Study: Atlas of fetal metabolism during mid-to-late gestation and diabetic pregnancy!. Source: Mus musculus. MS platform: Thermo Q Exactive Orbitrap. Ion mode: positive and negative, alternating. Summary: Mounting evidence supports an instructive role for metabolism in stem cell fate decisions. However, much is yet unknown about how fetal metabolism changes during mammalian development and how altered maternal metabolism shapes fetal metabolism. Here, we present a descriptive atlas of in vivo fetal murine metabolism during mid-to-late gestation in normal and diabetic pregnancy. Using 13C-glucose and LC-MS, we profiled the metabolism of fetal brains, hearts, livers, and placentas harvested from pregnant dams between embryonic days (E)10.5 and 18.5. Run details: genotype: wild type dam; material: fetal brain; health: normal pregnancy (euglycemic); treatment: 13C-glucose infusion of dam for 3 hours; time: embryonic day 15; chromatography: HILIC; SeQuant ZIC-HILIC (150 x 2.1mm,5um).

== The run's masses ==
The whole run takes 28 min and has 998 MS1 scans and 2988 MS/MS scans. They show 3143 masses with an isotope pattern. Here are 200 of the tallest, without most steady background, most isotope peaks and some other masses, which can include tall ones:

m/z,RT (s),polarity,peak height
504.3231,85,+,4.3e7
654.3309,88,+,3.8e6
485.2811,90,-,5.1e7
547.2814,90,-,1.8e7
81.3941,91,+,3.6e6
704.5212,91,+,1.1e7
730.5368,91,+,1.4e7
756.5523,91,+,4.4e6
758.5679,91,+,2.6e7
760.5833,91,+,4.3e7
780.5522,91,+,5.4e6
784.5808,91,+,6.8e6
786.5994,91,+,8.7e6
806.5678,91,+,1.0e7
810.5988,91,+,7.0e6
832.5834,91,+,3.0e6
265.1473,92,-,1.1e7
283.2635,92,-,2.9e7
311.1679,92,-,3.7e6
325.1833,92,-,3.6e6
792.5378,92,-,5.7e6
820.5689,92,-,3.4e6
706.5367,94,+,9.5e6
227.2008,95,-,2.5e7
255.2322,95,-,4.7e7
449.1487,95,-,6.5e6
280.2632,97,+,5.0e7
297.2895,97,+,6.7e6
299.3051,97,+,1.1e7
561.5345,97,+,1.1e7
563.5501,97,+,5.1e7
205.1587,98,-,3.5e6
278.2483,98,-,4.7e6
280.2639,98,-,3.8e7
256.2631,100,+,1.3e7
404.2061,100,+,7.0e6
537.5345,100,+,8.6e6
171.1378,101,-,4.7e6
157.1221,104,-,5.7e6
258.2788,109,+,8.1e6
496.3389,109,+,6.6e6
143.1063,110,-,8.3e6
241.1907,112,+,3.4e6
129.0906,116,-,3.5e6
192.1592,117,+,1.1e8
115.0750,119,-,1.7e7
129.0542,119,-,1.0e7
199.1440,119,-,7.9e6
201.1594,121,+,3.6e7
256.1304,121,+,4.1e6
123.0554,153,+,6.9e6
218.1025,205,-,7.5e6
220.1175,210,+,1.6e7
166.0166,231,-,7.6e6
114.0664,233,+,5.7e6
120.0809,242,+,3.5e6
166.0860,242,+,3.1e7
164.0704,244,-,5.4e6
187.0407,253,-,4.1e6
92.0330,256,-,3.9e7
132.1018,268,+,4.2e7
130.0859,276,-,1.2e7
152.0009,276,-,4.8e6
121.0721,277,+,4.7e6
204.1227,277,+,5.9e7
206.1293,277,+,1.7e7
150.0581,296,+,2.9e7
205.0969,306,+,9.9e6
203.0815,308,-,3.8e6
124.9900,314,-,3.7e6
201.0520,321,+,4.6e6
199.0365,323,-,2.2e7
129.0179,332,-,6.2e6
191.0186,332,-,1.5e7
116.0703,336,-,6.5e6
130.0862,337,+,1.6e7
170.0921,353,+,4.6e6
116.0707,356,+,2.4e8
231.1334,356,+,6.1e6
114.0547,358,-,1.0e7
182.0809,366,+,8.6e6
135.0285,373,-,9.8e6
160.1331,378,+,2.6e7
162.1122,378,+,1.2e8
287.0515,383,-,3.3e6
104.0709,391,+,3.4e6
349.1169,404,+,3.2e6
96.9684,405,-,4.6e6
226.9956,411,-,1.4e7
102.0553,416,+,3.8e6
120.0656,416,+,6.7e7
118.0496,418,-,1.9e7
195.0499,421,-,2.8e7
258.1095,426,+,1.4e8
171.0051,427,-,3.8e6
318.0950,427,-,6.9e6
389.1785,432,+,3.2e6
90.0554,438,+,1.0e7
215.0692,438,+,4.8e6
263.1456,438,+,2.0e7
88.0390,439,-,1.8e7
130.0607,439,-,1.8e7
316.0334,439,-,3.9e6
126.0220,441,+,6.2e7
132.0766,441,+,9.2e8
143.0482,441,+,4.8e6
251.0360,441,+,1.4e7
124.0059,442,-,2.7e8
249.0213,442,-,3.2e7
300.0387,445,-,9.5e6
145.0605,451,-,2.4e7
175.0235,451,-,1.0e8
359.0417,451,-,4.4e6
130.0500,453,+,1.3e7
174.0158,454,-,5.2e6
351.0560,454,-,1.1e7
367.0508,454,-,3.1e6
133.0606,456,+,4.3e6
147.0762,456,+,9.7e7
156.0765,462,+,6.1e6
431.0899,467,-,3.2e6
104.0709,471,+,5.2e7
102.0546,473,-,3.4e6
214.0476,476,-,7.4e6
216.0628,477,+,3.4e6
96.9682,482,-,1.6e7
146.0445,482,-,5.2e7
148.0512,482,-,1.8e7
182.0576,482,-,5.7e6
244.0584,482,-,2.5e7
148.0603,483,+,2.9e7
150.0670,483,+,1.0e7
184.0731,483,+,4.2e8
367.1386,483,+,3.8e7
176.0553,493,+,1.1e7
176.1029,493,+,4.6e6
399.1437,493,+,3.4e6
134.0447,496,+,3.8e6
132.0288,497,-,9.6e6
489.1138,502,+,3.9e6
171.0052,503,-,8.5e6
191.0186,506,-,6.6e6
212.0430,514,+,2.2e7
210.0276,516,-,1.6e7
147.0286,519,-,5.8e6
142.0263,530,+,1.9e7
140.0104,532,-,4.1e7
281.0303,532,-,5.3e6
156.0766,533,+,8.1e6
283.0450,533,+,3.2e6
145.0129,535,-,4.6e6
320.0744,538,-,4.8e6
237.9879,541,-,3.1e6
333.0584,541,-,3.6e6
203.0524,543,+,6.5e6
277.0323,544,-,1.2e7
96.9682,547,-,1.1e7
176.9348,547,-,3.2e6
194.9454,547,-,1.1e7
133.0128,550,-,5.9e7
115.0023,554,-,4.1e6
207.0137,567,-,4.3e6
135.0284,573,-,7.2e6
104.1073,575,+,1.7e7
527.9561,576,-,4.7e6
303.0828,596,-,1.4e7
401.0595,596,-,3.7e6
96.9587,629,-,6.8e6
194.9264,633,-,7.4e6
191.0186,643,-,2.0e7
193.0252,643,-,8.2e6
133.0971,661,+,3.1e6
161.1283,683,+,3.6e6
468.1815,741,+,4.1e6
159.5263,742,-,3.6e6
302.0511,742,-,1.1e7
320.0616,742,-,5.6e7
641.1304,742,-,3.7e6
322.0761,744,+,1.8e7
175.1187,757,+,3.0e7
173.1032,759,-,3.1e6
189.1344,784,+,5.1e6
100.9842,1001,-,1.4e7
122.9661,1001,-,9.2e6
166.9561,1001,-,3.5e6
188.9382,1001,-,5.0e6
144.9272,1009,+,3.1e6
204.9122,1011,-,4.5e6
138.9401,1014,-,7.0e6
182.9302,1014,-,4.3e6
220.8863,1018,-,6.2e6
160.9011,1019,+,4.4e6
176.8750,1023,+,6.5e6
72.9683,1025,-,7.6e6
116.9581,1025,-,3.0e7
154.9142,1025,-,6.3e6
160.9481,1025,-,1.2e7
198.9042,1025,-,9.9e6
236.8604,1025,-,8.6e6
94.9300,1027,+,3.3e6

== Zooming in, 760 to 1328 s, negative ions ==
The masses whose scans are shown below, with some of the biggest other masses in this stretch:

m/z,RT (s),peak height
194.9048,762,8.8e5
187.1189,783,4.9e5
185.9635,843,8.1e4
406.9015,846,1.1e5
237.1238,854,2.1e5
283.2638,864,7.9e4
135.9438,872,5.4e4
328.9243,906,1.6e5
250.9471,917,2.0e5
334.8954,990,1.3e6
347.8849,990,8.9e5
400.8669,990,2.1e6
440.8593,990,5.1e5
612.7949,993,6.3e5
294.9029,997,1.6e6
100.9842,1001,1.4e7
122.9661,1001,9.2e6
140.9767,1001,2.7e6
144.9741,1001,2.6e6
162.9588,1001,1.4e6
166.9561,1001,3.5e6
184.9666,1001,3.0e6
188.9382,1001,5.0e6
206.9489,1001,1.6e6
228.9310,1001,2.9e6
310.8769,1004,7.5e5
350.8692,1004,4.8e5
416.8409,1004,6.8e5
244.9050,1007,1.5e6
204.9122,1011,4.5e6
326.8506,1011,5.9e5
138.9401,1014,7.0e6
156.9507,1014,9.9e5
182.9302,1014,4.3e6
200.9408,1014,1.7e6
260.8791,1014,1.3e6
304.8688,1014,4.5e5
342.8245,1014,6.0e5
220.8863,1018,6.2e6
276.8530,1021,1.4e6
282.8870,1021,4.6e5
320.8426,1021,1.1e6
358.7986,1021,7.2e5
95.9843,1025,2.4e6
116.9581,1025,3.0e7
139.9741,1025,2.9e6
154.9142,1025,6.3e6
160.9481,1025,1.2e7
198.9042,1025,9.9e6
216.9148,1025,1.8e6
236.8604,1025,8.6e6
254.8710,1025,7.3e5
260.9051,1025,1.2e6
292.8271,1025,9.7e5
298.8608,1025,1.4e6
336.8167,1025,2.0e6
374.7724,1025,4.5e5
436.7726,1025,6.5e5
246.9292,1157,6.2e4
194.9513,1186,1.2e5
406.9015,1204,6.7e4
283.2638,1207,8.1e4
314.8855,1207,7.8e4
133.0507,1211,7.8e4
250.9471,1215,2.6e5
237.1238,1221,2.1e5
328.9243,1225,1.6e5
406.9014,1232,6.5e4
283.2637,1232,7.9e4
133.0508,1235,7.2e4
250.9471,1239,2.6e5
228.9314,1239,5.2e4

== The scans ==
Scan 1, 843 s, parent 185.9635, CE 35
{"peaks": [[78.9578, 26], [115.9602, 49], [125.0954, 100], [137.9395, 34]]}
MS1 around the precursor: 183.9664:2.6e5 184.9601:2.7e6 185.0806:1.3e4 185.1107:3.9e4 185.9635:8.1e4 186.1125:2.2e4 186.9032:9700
Reads as inorganic or metal-containing ion. Confidence 0.80.

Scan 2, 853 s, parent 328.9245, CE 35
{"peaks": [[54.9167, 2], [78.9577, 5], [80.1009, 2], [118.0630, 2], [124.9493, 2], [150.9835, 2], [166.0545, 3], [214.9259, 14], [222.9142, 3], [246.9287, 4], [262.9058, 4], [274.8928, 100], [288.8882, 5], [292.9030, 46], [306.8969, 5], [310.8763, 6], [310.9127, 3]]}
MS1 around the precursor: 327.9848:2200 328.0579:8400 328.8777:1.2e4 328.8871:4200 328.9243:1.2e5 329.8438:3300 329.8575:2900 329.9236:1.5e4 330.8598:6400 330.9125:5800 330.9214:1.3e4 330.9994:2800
Reads as inorganic or metal-containing ion. Confidence 0.80.

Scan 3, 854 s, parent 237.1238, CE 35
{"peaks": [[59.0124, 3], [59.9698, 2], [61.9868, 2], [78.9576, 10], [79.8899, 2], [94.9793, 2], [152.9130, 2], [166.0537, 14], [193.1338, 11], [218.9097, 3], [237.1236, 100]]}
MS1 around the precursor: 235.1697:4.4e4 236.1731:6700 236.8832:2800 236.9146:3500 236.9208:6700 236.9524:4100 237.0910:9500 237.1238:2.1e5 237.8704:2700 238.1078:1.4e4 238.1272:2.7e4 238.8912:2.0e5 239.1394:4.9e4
Ion formula probably C12H17N2O3-. A better scan would help confirm this.

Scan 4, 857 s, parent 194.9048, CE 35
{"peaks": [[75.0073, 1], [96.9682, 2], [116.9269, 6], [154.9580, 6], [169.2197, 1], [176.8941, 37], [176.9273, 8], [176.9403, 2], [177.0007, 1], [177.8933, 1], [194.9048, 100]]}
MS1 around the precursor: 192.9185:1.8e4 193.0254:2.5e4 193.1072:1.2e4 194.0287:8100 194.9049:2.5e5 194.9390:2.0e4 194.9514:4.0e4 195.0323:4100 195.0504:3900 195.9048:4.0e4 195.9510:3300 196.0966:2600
Reads as inorganic or metal-containing ion. Confidence 0.80.

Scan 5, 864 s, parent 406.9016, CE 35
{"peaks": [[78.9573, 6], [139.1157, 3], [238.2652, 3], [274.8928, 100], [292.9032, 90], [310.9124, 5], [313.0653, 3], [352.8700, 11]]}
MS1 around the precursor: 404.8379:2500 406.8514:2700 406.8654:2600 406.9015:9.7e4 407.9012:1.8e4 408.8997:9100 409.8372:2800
Reads as inorganic or metal-containing ion. Confidence 0.80.

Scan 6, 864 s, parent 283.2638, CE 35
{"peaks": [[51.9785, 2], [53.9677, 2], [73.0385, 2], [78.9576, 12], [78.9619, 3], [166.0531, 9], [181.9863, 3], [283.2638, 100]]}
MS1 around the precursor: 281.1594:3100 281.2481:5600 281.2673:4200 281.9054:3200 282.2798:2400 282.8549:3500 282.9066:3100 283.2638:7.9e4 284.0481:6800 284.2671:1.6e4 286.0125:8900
Ion formula probably C18H35O2-.

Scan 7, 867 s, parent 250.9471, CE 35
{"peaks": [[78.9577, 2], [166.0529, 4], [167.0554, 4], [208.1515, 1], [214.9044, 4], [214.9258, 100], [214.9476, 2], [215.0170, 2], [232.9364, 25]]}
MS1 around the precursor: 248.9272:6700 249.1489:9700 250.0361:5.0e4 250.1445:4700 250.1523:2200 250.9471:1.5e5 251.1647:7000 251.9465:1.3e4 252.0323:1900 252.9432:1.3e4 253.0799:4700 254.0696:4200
Reads as inorganic or metal-containing ion. Confidence 0.80.

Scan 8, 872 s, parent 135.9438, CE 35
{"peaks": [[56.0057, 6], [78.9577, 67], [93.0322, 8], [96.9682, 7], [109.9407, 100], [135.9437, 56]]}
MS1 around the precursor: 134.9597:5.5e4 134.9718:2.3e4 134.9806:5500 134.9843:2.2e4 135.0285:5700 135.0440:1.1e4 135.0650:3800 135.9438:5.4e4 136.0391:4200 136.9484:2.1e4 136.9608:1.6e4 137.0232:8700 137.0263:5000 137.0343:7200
Reads as inorganic or metal-containing ion. Confidence 0.80.

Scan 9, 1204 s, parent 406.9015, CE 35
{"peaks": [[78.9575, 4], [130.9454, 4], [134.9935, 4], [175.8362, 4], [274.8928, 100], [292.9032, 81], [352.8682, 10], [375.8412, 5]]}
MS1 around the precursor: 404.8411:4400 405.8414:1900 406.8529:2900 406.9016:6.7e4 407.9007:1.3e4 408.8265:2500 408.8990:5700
Reads as inorganic or metal-containing ion. Confidence 0.80.

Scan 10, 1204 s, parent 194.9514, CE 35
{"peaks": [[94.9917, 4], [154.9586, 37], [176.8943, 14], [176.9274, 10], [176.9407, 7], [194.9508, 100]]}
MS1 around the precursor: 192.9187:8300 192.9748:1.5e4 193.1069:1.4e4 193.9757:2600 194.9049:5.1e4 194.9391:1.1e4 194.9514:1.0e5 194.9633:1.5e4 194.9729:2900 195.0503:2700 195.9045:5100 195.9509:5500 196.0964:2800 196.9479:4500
Reads as inorganic or metal-containing ion. Confidence 0.80.

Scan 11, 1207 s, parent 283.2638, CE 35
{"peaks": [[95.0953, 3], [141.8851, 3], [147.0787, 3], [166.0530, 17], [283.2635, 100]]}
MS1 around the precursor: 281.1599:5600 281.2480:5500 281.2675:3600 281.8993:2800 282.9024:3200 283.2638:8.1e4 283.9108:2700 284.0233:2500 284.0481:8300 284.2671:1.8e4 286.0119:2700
Ion formula probably C18H35O2-.

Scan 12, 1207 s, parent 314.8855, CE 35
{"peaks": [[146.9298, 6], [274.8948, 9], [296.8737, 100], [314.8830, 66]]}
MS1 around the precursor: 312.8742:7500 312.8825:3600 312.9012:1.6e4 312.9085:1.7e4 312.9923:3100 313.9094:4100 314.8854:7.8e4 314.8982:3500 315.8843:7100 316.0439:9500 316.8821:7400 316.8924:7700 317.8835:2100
Reads as inorganic or metal-containing ion. A better scan would help confirm this. Confidence 0.78.

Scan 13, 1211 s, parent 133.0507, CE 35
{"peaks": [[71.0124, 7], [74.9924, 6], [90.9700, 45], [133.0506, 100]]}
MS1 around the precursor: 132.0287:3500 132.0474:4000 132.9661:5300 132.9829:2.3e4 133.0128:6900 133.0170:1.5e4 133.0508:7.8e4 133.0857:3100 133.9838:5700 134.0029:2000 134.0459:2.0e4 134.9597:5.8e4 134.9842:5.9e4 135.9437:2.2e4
Ion formula C5H9O4-; adduct and structure open. A better scan would help confirm this.

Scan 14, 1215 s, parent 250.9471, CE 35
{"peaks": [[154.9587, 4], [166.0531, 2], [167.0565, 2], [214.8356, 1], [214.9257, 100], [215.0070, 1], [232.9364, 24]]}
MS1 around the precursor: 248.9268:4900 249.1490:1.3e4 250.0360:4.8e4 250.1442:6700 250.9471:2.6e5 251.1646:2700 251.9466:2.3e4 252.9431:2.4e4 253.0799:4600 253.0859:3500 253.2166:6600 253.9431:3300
Reads as inorganic or metal-containing ion. Confidence 0.80.

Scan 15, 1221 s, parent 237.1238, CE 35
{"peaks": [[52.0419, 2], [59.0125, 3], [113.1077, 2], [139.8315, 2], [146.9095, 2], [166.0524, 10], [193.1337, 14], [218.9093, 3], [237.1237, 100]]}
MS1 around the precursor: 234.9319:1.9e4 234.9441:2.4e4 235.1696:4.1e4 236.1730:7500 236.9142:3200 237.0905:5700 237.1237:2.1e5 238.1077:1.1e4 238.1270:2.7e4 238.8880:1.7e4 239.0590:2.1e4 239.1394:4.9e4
Ion formula probably C12H17N2O3-. A better scan would help confirm this.

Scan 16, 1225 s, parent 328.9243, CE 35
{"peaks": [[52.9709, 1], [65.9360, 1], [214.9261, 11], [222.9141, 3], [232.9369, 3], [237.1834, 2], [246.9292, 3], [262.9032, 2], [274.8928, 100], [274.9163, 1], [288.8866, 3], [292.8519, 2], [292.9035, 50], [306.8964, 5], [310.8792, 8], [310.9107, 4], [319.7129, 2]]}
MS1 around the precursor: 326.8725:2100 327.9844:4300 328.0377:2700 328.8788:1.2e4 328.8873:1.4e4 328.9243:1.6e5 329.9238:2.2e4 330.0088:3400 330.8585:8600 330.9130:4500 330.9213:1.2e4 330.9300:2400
Reads as inorganic or metal-containing ion. Confidence 0.80.

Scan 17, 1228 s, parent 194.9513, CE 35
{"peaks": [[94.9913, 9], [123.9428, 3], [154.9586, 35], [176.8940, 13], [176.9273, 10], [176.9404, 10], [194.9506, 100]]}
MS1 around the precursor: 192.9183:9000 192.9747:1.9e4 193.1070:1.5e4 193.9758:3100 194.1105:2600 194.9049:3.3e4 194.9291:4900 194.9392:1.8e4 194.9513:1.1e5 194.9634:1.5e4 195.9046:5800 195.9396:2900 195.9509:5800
Reads as inorganic or metal-containing ion. Confidence 0.80.

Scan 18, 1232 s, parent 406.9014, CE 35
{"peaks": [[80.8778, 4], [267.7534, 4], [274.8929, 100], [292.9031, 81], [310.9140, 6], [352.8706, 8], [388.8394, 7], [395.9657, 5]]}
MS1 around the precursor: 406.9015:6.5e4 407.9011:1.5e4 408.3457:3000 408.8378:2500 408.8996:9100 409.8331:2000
Reads as inorganic or metal-containing ion. Confidence 0.80.

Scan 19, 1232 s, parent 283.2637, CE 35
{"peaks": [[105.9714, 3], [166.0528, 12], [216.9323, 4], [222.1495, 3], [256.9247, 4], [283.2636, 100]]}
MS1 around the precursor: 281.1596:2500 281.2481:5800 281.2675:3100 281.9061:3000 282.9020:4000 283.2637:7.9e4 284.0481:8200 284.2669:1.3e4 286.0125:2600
Ion formula C18H35O2-; adduct and structure open.

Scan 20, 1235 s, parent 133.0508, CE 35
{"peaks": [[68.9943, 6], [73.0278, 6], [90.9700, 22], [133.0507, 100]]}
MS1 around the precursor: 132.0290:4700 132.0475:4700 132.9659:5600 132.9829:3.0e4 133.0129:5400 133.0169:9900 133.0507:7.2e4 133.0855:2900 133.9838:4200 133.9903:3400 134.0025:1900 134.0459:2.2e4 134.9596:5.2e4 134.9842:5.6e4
Ion formula probably C5H9O4-. A better scan would help confirm this.

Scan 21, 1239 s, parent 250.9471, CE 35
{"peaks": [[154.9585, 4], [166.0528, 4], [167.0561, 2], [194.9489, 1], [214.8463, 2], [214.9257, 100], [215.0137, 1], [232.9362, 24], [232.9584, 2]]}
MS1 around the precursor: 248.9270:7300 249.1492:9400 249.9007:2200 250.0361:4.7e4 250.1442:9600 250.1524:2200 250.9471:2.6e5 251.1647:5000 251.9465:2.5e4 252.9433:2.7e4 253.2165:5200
Reads as inorganic or metal-containing ion. Confidence 0.80.

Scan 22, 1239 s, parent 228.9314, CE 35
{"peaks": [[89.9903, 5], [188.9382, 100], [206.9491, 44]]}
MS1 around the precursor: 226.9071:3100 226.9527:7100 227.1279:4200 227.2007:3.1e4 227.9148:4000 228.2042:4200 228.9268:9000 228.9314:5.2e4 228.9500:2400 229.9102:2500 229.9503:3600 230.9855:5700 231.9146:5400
Reads as inorganic or metal-containing ion. A better scan would help confirm this. Confidence 0.78.

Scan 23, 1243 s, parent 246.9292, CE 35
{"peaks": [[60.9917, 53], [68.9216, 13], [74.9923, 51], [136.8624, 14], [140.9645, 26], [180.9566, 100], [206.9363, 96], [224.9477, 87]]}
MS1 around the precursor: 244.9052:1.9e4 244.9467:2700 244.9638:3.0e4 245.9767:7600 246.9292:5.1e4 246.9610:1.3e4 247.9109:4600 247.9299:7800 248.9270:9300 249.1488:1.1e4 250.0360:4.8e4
Reads as inorganic or metal-containing ion. Confidence 0.80.

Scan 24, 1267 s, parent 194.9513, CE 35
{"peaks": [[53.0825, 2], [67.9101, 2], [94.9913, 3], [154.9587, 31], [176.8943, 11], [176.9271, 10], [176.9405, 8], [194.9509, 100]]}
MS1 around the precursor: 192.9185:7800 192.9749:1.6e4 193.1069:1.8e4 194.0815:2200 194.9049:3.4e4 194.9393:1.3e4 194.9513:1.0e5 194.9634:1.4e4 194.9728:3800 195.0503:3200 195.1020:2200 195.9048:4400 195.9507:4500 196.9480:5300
Reads as inorganic or metal-containing ion. Confidence 0.80.

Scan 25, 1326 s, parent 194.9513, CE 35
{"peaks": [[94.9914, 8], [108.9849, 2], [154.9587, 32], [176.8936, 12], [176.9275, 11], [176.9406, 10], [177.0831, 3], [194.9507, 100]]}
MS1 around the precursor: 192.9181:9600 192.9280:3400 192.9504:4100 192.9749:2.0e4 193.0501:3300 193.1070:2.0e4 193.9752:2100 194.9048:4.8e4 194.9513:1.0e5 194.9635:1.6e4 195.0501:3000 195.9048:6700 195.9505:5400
Reads as inorganic or metal-containing ion. Confidence 0.80.

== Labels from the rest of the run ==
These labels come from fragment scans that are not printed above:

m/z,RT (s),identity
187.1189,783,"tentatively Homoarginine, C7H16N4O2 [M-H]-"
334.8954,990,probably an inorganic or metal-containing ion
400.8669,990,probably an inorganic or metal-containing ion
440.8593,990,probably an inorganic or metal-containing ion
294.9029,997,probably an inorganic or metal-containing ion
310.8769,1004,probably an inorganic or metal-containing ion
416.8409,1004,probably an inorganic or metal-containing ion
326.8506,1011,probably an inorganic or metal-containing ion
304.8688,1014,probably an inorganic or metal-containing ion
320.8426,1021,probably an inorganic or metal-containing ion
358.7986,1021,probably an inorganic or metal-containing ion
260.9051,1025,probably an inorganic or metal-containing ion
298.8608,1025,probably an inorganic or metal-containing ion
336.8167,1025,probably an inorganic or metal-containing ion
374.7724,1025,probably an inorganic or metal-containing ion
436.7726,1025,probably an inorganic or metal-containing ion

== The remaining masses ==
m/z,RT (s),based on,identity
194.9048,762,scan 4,probably an inorganic or metal-containing ion
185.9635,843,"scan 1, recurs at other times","probably an inorganic or metal-containing ion (perhaps background, or a peak's tail)"
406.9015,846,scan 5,probably an inorganic or metal-containing ion
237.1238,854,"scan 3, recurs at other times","tentatively C12H17N2O3- (perhaps background, or a peak's tail)"
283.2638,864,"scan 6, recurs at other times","tentatively C18H35O2- (perhaps background, or a peak's tail)"
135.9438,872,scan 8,probably an inorganic or metal-containing ion
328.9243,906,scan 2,probably an inorganic or metal-containing ion
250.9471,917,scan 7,probably an inorganic or metal-containing ion
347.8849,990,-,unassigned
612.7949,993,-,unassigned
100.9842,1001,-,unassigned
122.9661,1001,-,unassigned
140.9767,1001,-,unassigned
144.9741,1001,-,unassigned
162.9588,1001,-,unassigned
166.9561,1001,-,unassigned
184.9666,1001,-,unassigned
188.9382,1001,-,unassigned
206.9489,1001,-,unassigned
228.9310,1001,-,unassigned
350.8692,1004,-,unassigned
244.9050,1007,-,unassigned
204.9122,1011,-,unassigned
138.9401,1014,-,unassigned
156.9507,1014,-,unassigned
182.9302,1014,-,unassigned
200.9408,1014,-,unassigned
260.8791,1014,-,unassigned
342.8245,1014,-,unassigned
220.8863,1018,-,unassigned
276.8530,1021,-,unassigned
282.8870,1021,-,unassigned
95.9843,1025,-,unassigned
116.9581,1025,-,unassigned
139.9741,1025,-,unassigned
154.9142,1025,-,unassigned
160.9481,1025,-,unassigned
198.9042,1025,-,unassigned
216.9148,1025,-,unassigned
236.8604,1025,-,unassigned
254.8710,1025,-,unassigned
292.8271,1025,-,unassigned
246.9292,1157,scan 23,probably an inorganic or metal-containing ion
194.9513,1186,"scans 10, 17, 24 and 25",probably an inorganic or metal-containing ion
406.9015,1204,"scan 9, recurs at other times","probably an inorganic or metal-containing ion (perhaps background, or a peak's tail)"
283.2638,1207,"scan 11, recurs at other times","tentatively C18H35O2- (perhaps background, or a peak's tail)"
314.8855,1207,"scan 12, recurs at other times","probably an inorganic or metal-containing ion (perhaps background, or a peak's tail)"
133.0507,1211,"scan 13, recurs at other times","probably C5H9O4- (perhaps background, or a peak's tail)"
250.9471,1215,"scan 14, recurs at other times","probably an inorganic or metal-containing ion (perhaps background, or a peak's tail)"
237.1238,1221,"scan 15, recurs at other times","tentatively C12H17N2O3- (perhaps background, or a peak's tail)"
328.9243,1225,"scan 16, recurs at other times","probably an inorganic or metal-containing ion (perhaps background, or a peak's tail)"
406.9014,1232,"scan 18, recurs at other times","probably an inorganic or metal-containing ion (perhaps background, or a peak's tail)"
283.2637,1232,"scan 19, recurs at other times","probably C18H35O2- (perhaps background, or a peak's tail)"
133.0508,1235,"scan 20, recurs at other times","tentatively C5H9O4- (perhaps background, or a peak's tail)"
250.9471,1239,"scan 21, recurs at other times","probably an inorganic or metal-containing ion (perhaps background, or a peak's tail)"
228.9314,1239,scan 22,probably an inorganic or metal-containing ion